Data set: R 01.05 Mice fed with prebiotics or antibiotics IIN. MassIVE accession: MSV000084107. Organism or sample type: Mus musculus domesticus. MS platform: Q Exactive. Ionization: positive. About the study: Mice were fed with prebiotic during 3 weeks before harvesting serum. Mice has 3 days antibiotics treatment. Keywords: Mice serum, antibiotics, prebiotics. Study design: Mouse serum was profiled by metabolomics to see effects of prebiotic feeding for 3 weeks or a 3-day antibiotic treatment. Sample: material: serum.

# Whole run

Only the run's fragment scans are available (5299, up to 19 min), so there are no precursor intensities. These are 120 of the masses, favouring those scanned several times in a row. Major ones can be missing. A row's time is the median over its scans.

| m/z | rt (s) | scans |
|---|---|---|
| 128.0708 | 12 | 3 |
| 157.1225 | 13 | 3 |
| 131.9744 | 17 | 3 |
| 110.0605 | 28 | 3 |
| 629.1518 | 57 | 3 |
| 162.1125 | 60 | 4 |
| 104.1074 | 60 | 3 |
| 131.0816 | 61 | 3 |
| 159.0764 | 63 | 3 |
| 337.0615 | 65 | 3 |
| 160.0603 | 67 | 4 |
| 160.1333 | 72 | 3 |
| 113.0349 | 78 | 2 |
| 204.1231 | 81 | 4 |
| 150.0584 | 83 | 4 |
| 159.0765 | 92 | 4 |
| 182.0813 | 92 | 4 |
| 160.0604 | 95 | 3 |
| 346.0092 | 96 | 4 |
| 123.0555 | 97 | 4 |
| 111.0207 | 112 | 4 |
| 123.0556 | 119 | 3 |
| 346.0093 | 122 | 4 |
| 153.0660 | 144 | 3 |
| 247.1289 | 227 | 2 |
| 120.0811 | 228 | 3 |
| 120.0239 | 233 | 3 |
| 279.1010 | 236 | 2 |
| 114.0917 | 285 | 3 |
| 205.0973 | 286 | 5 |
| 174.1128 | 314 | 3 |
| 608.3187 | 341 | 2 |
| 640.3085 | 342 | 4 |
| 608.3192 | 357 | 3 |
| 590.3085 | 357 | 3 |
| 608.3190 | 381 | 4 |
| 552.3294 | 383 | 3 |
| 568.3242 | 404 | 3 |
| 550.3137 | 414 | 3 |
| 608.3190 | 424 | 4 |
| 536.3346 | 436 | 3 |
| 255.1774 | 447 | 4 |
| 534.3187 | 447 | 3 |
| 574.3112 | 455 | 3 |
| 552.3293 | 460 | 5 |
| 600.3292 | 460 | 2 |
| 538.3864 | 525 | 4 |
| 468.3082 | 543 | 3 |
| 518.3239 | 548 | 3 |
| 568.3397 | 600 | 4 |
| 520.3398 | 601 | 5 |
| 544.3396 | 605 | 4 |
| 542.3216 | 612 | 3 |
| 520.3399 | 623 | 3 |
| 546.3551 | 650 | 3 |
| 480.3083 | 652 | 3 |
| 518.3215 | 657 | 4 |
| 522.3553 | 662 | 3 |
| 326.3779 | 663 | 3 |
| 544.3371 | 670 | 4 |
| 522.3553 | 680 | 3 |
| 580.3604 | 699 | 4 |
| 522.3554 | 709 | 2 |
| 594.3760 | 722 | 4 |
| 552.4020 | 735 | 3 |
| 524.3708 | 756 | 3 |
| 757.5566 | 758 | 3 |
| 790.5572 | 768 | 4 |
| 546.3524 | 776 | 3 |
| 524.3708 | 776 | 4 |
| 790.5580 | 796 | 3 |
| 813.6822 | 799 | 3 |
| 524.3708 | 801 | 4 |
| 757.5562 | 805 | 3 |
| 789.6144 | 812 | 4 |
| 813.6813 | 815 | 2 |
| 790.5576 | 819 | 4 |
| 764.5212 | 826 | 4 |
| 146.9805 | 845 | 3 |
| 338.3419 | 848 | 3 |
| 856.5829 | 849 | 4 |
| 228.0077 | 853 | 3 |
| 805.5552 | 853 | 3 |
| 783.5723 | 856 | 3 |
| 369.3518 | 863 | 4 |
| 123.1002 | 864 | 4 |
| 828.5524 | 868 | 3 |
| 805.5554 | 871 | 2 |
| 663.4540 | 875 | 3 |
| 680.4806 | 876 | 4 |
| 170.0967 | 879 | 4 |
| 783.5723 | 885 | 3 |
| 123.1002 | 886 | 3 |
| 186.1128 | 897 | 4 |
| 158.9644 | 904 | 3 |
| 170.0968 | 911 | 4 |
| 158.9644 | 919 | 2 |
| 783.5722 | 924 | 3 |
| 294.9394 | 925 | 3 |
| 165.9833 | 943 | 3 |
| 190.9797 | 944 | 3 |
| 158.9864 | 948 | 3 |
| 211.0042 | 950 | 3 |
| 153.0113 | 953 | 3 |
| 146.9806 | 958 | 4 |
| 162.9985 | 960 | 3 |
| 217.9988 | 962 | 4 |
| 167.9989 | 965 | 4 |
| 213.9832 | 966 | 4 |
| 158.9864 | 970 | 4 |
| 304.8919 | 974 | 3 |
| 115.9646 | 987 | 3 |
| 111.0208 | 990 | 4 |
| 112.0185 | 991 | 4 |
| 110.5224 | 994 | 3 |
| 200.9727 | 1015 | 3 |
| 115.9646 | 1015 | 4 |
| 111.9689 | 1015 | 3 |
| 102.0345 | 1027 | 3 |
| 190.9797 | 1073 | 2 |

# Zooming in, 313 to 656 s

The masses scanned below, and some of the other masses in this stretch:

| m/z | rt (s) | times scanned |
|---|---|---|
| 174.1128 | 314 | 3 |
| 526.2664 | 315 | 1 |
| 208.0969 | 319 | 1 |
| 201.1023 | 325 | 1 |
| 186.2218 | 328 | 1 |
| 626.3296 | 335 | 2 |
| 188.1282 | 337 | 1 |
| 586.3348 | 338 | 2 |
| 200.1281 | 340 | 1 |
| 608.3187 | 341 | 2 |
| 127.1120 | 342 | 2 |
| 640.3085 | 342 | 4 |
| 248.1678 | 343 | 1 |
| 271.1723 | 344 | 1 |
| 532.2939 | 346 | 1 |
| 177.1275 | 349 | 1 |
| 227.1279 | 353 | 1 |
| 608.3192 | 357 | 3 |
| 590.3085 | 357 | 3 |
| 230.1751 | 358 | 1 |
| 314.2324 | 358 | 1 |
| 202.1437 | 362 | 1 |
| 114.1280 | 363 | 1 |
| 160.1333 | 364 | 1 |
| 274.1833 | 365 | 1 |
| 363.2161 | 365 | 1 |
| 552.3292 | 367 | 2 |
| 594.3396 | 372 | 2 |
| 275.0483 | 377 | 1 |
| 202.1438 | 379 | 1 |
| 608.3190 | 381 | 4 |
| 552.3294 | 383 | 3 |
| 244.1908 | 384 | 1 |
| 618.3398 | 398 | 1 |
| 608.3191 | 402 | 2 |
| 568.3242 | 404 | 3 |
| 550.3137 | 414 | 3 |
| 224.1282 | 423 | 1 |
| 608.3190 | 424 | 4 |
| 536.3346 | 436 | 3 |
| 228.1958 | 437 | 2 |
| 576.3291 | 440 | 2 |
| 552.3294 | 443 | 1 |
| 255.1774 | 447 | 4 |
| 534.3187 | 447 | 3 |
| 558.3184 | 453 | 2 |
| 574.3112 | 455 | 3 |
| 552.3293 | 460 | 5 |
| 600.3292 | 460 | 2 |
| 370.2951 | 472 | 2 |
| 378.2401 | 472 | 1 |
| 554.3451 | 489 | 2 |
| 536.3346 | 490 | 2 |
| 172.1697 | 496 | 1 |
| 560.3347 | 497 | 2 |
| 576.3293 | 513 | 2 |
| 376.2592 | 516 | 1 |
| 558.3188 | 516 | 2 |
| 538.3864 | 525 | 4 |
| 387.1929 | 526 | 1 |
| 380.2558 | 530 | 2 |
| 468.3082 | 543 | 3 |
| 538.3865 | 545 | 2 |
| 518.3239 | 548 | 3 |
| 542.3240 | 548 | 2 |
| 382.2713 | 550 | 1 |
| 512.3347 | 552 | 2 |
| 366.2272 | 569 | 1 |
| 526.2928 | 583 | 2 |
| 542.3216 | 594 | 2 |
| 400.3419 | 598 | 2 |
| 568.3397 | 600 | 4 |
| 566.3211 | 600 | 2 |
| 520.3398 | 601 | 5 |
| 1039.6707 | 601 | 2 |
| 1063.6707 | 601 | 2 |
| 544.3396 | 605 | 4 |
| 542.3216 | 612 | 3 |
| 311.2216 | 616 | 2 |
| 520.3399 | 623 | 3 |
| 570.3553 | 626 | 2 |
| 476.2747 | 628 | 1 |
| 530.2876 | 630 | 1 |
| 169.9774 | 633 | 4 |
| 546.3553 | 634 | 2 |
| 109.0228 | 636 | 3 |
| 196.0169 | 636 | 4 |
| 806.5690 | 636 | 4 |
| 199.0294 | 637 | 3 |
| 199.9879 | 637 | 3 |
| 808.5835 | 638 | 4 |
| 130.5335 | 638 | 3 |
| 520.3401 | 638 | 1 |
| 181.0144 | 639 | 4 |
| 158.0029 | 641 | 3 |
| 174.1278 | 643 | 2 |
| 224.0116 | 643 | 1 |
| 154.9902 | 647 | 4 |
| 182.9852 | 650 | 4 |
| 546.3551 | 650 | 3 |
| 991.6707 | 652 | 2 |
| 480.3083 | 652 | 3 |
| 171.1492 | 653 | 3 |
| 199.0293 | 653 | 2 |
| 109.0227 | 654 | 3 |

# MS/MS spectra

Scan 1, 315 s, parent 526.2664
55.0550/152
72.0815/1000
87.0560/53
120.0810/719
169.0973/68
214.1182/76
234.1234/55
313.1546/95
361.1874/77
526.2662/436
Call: C27H36N5O6+; most likely C27H35N5O6 as [M+H]+. No structure assigned. Confidence 0.98. Class: Polypeptides.
Structure candidates for C27H35N5O6 [M+H]+, most likely first:
  0.22 CC(C)C(N)C(=O)NC(CC(N)=O)C(=O)NC(Cc1ccccc1)C(=O)NC(Cc1ccccc1)C(=O)O (in silico)
  0.78 something else
Peak formulas, by exact mass:
  55.0550 C4H7+
  72.0815 C4H10N+
  87.0560 C3H7N2O+
  120.0810 C8H10N+
  169.0973 C8H13N2O2+
  361.1874 C18H25N4O4+
  526.2662 precursor

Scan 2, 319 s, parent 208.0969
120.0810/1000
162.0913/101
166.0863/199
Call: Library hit: N-acetylphenylalanine; C11H13NO3; [M+H]+; c1cccc(CC(NC(C)=O)C(=O)O)c1.
Peak formulas, by exact mass:
  120.0810 C8H10N+ phenylalanine immonium
  162.0913 C10H12NO+
  166.0863 C9H12NO2+

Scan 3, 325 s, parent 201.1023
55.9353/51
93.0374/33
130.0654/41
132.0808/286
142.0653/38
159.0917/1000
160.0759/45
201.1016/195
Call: Composition C12H13N2O+; not identified further. Confidence 0.99.
Peak formulas, by exact mass:
  130.0654 C9H8N+
  132.0808 C9H10N+
  159.0917 C10H11N2+
  160.0759 C10H10NO+
  201.1016 precursor

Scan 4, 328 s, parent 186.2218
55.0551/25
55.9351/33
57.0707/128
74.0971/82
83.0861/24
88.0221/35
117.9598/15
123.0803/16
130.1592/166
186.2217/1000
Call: Composition C12H28N+; not identified further. Confidence 1.00. Class: Organonitrogen compounds.
Peak formulas, by exact mass:
  55.0551 C4H7+
  57.0707 C4H9+
  74.0971 C4H12N+
  83.0861 C6H11+
  130.1592 C8H20N+
  186.2217 precursor

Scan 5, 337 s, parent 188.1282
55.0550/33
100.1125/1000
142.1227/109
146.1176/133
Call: C9H18NO3+; most likely C9H17NO3 as [M+H]+. No structure assigned. Confidence 0.99. Class: Carboxylic acids and derivatives.
Structure candidates for C9H17NO3 [M+H]+, most likely first:
  0.32 2-acetamidoheptanoic acid, CCCCCC(NC(C)=O)C(=O)O
  0.68 something else
Peak formulas, by exact mass:
  100.1125 C6H14N+
  142.1227 C8H16NO+
  146.1176 C7H16NO2+

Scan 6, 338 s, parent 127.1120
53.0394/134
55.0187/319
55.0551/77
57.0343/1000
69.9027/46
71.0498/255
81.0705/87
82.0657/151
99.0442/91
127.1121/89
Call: C8H15O+; most likely C8H14O as [M+H]+. No structure assigned. Confidence 0.97.
Structure candidates for C8H14O [M+H]+, most likely first:
  0.46 octenal, CCCCCC=CC=O
  0.20 Oct-1-en-3-one, C=CC(=O)CCCCC
  0.04 5-methylhept-1-en-3-one, C=CC(=O)CC(C)CC
  0.30 something else
Peak formulas, by exact mass:
  53.0394 C4H5+
  55.0187 C3H3O+
  55.0551 C4H7+
  57.0343 C3H5O+
  71.0498 C4H7O+
  81.0705 C6H9+
  127.1121 precursor

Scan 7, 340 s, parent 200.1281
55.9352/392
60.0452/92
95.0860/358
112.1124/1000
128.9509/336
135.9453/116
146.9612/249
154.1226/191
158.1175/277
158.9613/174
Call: Composition C10H18NO3+; not identified further. Confidence 0.98. Class: Carboxylic acids and derivatives.
Structure candidates for C10H17NO3 [M+H]+, most likely first:
  0.15 CCCC=CCC(NC(C)=O)C(=O)O (in silico)
  0.05 2-acetamido-6-methylhept-5-enoic acid, CC(=O)NC(CCC=C(C)C)C(=O)O
  0.80 something else
Peak formulas, by exact mass:
  60.0452 C2H6NO+
  95.0860 C7H11+
  112.1124 C7H14N+
  154.1226 C9H16NO+
  158.1175 C8H16NO2+

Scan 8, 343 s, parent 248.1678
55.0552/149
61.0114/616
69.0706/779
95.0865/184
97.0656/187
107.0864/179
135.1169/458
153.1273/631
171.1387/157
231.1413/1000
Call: Composition C12H26NO2S+; not identified further. Confidence 0.98.
Peak formulas, by exact mass:
  55.0552 C4H7+
  61.0114 C2H5S+
  69.0706 C5H9+
  95.0865 C7H11+
  97.0656 C6H9O+
  107.0864 C8H11+
  135.1169 C10H15+
  153.1273 C10H17O+
  171.1387 C10H19O2+
  231.1413 C12H23O2S+

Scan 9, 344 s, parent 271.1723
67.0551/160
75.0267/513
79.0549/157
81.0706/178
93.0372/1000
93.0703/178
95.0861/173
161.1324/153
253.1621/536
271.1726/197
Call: Formula only (level 4): ion C15H27O2S+; adduct uncertain.
Peak formulas, by exact mass:
  67.0551 C5H7+
  75.0267 C3H7S+
  79.0549 C6H7+
  81.0706 C6H9+
  93.0372 C3H9OS+
  93.0703 C7H9+
  95.0861 C7H11+
  161.1324 C12H17+
  253.1621 C15H25OS+
  271.1726 precursor

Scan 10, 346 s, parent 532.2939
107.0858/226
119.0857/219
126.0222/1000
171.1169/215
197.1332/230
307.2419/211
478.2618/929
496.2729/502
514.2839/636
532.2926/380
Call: C26H46NO8S+; most likely C26H45NO8S as [M+H]+. No structure assigned. Confidence 0.98. Class: Steroids and steroid derivatives.
Structure candidates for C26H45NO8S [M+H]+, most likely first:
  0.23 CC(CC(O)C(=O)NCCS(=O)(=O)O)C1CCC2C3C(O)CC4CC(O)CCC4(C)C3CC(O)C12C
  0.07 CC(CC(O)C(=O)NCCS(=O)(=O)O)C1CC(O)C2C3C(O)CC4CC(O)CCC4(C)C3CCC12C
  0.70 something else
Peak formulas, by exact mass:
  107.0858 C8H11+
  119.0857 C9H11+
  126.0222 C2H8NO3S+
  171.1169 C13H15+
  197.1332 C15H17+
  496.2729 C26H42NO6S+
  514.2839 C26H44NO7S+
  532.2926 precursor

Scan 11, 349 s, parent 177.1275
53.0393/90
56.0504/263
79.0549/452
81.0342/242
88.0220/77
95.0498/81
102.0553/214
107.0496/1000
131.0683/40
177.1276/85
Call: Composition C12H17O+; not identified further. Confidence 0.95.
Structure candidates for C12H16O [M+H]+, most likely first:
  0.39 2-octa-1,2-dienylfuran, CCCCCC=C=Cc1ccco1
  0.06 C#CC(=O)C=CC=CCCCCC (in silico)
  0.55 something else
Peak formulas, by exact mass:
  53.0393 C4H5+
  79.0549 C6H7+
  81.0342 C5H5O+
  95.0498 C6H7O+
  107.0496 C7H7O+
  177.1276 precursor

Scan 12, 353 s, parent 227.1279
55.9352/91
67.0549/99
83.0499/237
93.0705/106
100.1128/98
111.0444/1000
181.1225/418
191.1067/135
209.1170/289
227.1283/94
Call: C12H19O4+; most likely C12H18O4 as [M+H]+. No structure assigned. Confidence 0.85.
Peak formulas, by exact mass:
  67.0549 C5H7+
  83.0499 C5H7O+
  93.0705 C7H9+
  111.0444 C6H7O2+
  181.1225 C11H17O2+
  191.1067 C12H15O2+
  227.1283 precursor

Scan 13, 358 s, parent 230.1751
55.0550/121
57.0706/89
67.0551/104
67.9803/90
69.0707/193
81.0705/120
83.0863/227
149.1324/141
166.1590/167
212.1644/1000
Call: C12H24NO3+; most likely C12H23NO3 as [M+H]+. No structure assigned. Confidence 0.96.
Peak formulas, by exact mass:
  55.0550 C4H7+
  57.0706 C4H9+
  67.0551 C5H7+
  69.0707 C5H9+
  81.0705 C6H9+
  83.0863 C6H11+
  149.1324 C11H17+
  166.1590 C11H20N+
  212.1644 C12H22NO2+

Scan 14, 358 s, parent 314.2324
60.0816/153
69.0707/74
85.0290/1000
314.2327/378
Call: Composition C17H32NO4+; not identified further. Confidence 1.00. Class: Fatty Acyls.
Peak formulas, by exact mass:
  60.0816 C3H10N+
  69.0707 C5H9+
  85.0290 C4H5O2+
  314.2327 precursor

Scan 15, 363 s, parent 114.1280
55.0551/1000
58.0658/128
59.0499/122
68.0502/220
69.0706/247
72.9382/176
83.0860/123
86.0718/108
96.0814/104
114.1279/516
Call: C7H16N+; most likely C7H15N as [M+H]+. No structure assigned. Confidence 0.91.
Peak formulas, by exact mass:
  55.0551 C4H7+
  58.0658 C3H8N+
  69.0706 C5H9+
  83.0860 C6H11+
  114.1279 precursor

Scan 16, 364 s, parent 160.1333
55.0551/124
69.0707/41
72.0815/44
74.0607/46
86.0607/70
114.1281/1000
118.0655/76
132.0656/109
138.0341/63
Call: Level 3: related to the [M+H]+ ion of a known compound, CCC=CCCCNC(C)C(=O)O, with -C2H2 (-26.0157 Da). (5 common, 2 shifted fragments) Formula C8H17NO2, [M+H]+. Treat the relationship as a lead only.
Peak formulas, by exact mass:
  55.0551 C4H7+
  69.0707 C5H9+
  72.0815 C4H10N+
  74.0607 C3H8NO+
  114.1281 C7H16N+

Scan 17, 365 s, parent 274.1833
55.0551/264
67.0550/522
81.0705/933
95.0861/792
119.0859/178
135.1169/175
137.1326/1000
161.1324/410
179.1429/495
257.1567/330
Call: Composition C14H28NO2S+; not identified further. Confidence 0.96.
Peak formulas, by exact mass:
  55.0551 C4H7+
  67.0550 C5H7+
  81.0705 C6H9+
  95.0861 C7H11+
  119.0859 C9H11+
  135.1169 C10H15+
  137.1326 C10H17+
  161.1324 C12H17+
  179.1429 C12H19O+

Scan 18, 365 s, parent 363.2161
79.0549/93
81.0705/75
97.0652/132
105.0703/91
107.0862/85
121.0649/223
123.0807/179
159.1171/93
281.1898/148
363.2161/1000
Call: C21H31O5+; most likely C21H30O5 as [M+H]+. No structure assigned. Confidence 0.97. Class: Steroids and steroid derivatives.
Structure candidates for C21H30O5 [M+H]+, most likely first:
  0.21 18-hydroxycorticosterone, CC12CCC(=O)C=C1CCC1C2C(O)CC2(CO)C(C(=O)CO)CCC12
  0.19 Hydrocortisone, CC12CCC(=O)C=C1CCC1C2C(O)CC2(C)C1CCC2(O)C(=O)CO
  0.12 CC12CCC(=O)C=C1CCC1C2C(O)CC2(C)C(C(O)C(=O)O)CCC12
  0.07 CC12CCC(=O)C=C1CCC1C3CCC(O)(C(=O)CO)C3(C)CCC12O
  0.41 something else
Peak formulas, by exact mass:
  79.0549 C6H7+
  81.0705 C6H9+
  97.0652 C6H9O+
  105.0703 C8H9+
  107.0862 C8H11+
  121.0649 C8H9O+
  123.0807 C8H11O+
  159.1171 C12H15+
  363.2161 precursor

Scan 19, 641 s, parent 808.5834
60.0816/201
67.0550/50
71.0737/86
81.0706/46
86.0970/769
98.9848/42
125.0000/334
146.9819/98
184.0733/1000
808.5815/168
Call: Tentative composition C44H84NNaO8P+. Confidence 0.52. Class: Glycerophospholipids.
Peak formulas, by exact mass:
  60.0816 C3H10N+
  67.0550 C5H7+
  81.0706 C6H9+
  86.0970 C5H12N+
  146.9819 C2H5NaO4P+
  808.5815 precursor

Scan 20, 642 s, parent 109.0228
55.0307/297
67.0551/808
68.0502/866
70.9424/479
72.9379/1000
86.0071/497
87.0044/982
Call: Reads as inorganic or metal-containing ion. This scan alone may not settle the call. Confidence 0.78.

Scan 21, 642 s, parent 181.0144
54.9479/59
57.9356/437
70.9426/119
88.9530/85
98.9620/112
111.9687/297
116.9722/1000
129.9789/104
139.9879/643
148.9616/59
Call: Reads as inorganic or metal-containing ion. Confidence 0.80.

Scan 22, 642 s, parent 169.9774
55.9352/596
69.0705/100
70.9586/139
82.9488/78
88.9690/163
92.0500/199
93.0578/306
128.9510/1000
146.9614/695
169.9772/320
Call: Reads as inorganic or metal-containing ion. Confidence 0.80.

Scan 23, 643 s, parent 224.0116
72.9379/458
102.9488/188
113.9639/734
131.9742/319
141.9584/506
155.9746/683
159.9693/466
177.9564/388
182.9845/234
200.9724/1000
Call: Reads as inorganic or metal-containing ion. Confidence 0.80.

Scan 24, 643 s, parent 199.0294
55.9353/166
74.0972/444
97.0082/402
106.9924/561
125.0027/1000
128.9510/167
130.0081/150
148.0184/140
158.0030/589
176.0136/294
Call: Unknown.

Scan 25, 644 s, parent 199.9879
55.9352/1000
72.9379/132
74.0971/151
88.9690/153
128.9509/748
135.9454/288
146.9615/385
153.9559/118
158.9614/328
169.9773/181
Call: Reads as inorganic or metal-containing ion. Confidence 0.80.

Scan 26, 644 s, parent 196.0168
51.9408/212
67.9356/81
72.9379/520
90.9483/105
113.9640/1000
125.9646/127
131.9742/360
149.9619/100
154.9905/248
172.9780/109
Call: Reads as inorganic or metal-containing ion. Confidence 0.80.

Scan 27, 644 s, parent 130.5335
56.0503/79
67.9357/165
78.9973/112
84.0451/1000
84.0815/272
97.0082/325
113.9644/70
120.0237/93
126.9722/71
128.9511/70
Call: No confident match or formula.

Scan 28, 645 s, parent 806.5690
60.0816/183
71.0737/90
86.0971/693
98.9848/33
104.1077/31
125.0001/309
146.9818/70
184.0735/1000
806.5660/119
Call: Likely the lipid PC 38:6 (C46H80NO8P, [M+H]+). Confidence 0.81.
Peak formulas, by exact mass:
  60.0816 C3H10N+
  86.0971 C5H12N+
  125.0001 C2H6O4P+
  184.0735 C5H15NO4P+
  806.5660 precursor

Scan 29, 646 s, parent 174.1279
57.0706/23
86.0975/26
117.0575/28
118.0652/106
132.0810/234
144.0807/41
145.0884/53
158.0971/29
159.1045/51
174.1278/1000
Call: [M+H]+ of C12H15N, probably 2,2,4-Trimethyl-1,2-dihydroquinoline, CC1=CC(C)(C)Nc2ccccc21. Confidence 0.85.
Structure candidates for C12H15N [M+H]+, most likely first:
  0.85 2,2,4-Trimethyl-1,2-dihydroquinoline, CC1=CC(C)(C)Nc2ccccc21
  0.15 something else
Peak formulas, by exact mass:
  57.0706 C4H9+
  86.0975 C5H12N+
  117.0575 C8H7N+•
  118.0652 C8H8N+
  132.0810 C9H10N+
  144.0807 C10H10N+
  145.0884 C10H11N+•
  158.0971 C11H12N+
  159.1045 C11H13N+•
  174.1278 precursor

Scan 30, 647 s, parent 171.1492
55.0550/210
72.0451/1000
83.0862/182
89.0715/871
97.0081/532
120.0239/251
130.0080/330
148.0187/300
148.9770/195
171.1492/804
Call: C9H19N2O+; most likely C9H18N2O as [M+H]+. No structure assigned. Confidence 0.79.
Structure candidates for C9H18N2O [M+H]+, most likely first:
  0.43 3-Cyclohexyl-1,1-dimethylurea, CN(C)C(=O)NC1CCCCC1
  0.57 something else
Peak formulas, by exact mass:
  55.0550 C4H7+
  72.0451 C3H6NO+
  83.0862 C6H11+
  89.0715 C3H9N2O+
  171.1492 precursor

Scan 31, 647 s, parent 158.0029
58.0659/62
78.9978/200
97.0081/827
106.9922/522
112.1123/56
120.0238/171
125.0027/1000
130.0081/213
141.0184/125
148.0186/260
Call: Precursor loses CO to 130.0081.

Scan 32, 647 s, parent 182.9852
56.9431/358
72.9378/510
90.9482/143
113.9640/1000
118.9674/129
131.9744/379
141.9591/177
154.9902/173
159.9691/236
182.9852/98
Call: Reads as inorganic or metal-containing ion. Confidence 0.80.

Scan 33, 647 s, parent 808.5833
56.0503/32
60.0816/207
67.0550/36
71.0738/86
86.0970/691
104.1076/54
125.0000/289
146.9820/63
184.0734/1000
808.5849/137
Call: Tentative composition C44H84NNaO8P+. Confidence 0.52.
Peak formulas, by exact mass:
  60.0816 C3H10N+
  86.0970 C5H12N+
  104.1076 C5H14NO+
  146.9820 C2H5NaO4P+
  808.5849 precursor

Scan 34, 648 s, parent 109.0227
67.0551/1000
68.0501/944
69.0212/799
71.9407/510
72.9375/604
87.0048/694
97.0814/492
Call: Reads as inorganic or metal-containing ion. This scan alone may not settle the call. Confidence 0.78.

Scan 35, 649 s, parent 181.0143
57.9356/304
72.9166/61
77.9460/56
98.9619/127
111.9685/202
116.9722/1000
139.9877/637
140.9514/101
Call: Reads as inorganic or metal-containing ion. Confidence 0.80.

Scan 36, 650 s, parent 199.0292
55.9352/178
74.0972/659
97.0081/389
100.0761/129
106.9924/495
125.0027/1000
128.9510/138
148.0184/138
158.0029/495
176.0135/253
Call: No confident match or formula.

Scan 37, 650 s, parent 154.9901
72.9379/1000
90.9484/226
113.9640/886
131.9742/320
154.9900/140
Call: Reads as inorganic or metal-containing ion. Confidence 0.80.

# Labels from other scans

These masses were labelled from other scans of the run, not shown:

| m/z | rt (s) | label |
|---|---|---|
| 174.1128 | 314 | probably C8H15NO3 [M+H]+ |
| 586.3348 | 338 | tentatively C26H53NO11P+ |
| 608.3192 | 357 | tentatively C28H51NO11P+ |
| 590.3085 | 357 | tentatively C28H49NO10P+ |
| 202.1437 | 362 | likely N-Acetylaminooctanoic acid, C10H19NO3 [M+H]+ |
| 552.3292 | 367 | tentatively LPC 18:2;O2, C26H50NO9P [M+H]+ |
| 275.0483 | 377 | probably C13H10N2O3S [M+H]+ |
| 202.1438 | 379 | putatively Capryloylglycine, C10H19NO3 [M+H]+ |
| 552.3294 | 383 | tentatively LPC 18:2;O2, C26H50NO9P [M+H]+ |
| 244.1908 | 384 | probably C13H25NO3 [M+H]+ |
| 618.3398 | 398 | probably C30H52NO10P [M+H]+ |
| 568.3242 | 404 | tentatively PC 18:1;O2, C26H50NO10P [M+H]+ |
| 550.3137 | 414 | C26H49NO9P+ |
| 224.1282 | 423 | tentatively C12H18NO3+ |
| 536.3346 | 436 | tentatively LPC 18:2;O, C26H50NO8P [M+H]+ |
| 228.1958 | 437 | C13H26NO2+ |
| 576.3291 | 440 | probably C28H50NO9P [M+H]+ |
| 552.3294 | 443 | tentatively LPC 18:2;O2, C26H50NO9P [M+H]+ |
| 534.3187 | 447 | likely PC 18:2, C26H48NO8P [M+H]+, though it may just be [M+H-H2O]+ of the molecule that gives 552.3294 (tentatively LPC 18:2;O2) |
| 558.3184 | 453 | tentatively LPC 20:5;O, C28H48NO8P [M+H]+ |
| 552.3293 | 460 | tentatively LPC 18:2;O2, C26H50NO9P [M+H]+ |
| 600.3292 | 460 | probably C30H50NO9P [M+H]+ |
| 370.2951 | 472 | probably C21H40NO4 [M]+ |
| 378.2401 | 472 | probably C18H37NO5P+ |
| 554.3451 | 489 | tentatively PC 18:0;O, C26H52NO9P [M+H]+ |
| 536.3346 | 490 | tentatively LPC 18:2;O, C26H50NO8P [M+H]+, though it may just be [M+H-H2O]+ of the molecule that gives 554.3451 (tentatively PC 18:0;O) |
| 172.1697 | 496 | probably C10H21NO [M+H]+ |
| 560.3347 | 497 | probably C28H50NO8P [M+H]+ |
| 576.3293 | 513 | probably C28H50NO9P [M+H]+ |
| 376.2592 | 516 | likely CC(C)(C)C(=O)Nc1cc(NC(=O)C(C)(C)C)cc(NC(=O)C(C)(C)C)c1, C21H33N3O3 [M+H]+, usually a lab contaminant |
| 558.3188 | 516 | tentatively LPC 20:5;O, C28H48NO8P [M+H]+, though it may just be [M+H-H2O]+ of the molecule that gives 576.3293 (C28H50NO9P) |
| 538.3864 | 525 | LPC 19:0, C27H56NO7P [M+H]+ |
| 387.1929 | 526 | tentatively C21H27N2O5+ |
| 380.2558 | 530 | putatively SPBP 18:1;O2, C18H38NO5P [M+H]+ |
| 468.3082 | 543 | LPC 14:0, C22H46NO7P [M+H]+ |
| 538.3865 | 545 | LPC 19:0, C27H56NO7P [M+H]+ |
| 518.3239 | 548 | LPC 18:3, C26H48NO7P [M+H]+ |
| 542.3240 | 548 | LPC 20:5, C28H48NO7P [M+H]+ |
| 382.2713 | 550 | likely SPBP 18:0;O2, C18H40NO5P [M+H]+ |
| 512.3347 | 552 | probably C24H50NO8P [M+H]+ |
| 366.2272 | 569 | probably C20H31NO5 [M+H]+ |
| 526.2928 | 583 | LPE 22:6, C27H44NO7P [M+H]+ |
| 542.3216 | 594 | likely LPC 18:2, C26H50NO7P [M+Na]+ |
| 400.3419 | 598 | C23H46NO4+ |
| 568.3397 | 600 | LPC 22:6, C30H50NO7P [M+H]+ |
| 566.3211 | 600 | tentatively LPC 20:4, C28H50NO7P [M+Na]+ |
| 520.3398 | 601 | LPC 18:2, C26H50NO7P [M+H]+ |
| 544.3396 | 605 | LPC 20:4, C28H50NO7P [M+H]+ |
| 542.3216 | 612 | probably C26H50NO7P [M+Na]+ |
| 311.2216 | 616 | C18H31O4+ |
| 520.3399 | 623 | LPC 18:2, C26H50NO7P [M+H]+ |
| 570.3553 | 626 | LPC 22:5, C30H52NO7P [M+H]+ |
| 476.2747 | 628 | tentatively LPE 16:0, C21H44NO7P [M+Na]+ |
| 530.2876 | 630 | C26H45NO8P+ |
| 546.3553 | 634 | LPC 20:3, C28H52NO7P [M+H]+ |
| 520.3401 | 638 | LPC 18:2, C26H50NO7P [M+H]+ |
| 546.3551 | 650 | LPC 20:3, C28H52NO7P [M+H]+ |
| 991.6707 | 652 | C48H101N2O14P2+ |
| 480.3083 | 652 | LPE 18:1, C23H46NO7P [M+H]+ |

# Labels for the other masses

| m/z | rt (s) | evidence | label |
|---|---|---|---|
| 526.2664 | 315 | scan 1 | probably C27H35N5O6 [M+H]+ |
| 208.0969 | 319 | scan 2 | putatively N-acetylphenylalanine, C11H13NO3 [M+H]+ |
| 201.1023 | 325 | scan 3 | C12H13N2O+ |
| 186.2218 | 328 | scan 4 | C12H28N+ |
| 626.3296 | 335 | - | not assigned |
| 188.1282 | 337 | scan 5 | probably C9H17NO3 [M+H]+ |
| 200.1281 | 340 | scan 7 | C10H18NO3+ |
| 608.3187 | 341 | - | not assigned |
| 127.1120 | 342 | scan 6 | probably C8H14O [M+H]+ |
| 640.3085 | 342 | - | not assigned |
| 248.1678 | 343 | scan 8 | C12H26NO2S+ |
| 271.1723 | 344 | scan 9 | C15H27O2S+ |
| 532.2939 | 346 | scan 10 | probably C26H45NO8S [M+H]+ |
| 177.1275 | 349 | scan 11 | C12H17O+ |
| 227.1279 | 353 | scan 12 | probably C12H18O4 [M+H]+ |
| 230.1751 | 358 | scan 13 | probably C12H23NO3 [M+H]+ |
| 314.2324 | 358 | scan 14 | C17H32NO4+ |
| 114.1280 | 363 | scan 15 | probably C7H15N [M+H]+ |
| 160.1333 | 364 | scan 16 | probably C8H17NO2 [M+H]+ |
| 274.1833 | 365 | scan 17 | C14H28NO2S+ |
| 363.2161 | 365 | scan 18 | probably C21H30O5 [M+H]+ |
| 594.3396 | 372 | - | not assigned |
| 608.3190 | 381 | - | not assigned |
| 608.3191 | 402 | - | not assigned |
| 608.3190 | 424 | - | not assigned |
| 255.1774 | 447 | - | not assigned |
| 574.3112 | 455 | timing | probably [M+Na]+ of the molecule that gives 552.3293 (tentatively LPC 18:2;O2) |
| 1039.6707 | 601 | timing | probably [2M+H]+ of the molecule that gives 520.3398 (LPC 18:2) |
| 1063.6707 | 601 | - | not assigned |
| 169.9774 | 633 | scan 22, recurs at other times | probably an inorganic or metal-containing ion (perhaps background, or a peak's tail) |
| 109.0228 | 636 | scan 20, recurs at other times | probably an inorganic or metal-containing ion (perhaps background, or a peak's tail) |
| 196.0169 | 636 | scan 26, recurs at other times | probably an inorganic or metal-containing ion (perhaps background, or a peak's tail) |
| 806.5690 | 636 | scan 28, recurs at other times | likely PC 38:6, C46H80NO8P [M+H]+ (perhaps background, or a peak's tail) |
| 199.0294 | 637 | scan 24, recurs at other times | not assigned (perhaps background, or a peak's tail) |
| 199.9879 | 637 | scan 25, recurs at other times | probably an inorganic or metal-containing ion (perhaps background, or a peak's tail) |
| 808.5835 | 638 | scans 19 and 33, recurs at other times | tentatively C44H84NNaO8P+ (perhaps background, or a peak's tail) |
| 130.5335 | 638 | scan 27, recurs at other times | not assigned (perhaps background, or a peak's tail) |
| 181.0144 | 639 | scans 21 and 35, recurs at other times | probably an inorganic or metal-containing ion (perhaps background, or a peak's tail) |
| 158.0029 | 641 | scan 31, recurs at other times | not assigned (perhaps background, or a peak's tail) |
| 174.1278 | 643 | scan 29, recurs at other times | likely 2,2,4-Trimethyl-1,2-dihydroquinoline, C12H15N [M+H]+, usually a lab contaminant (perhaps background, or a peak's tail) |
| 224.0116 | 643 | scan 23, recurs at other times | probably an inorganic or metal-containing ion (perhaps background, or a peak's tail) |
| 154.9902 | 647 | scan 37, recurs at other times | probably an inorganic or metal-containing ion (perhaps background, or a peak's tail) |
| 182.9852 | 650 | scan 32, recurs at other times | probably an inorganic or metal-containing ion (perhaps background, or a peak's tail) |
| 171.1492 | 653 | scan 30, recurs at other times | probably C9H18N2O [M+H]+ (perhaps background, or a peak's tail) |
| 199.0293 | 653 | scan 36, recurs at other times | not assigned (perhaps background, or a peak's tail) |
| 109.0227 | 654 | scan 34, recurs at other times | probably an inorganic or metal-containing ion (perhaps background, or a peak's tail) |

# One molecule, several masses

- At 460 s, 2 masses probably come from one molecule, tentatively LPC 18:2;O2 (C26H50NO9P): 552.3293 [M+H]+ and 574.3112 [M+Na]+.
- At 601 s, 2 masses probably come from one molecule, LPC 18:2 (C26H50NO7P): 520.3398 [M+H]+ and 1039.6707 [2M+H]+.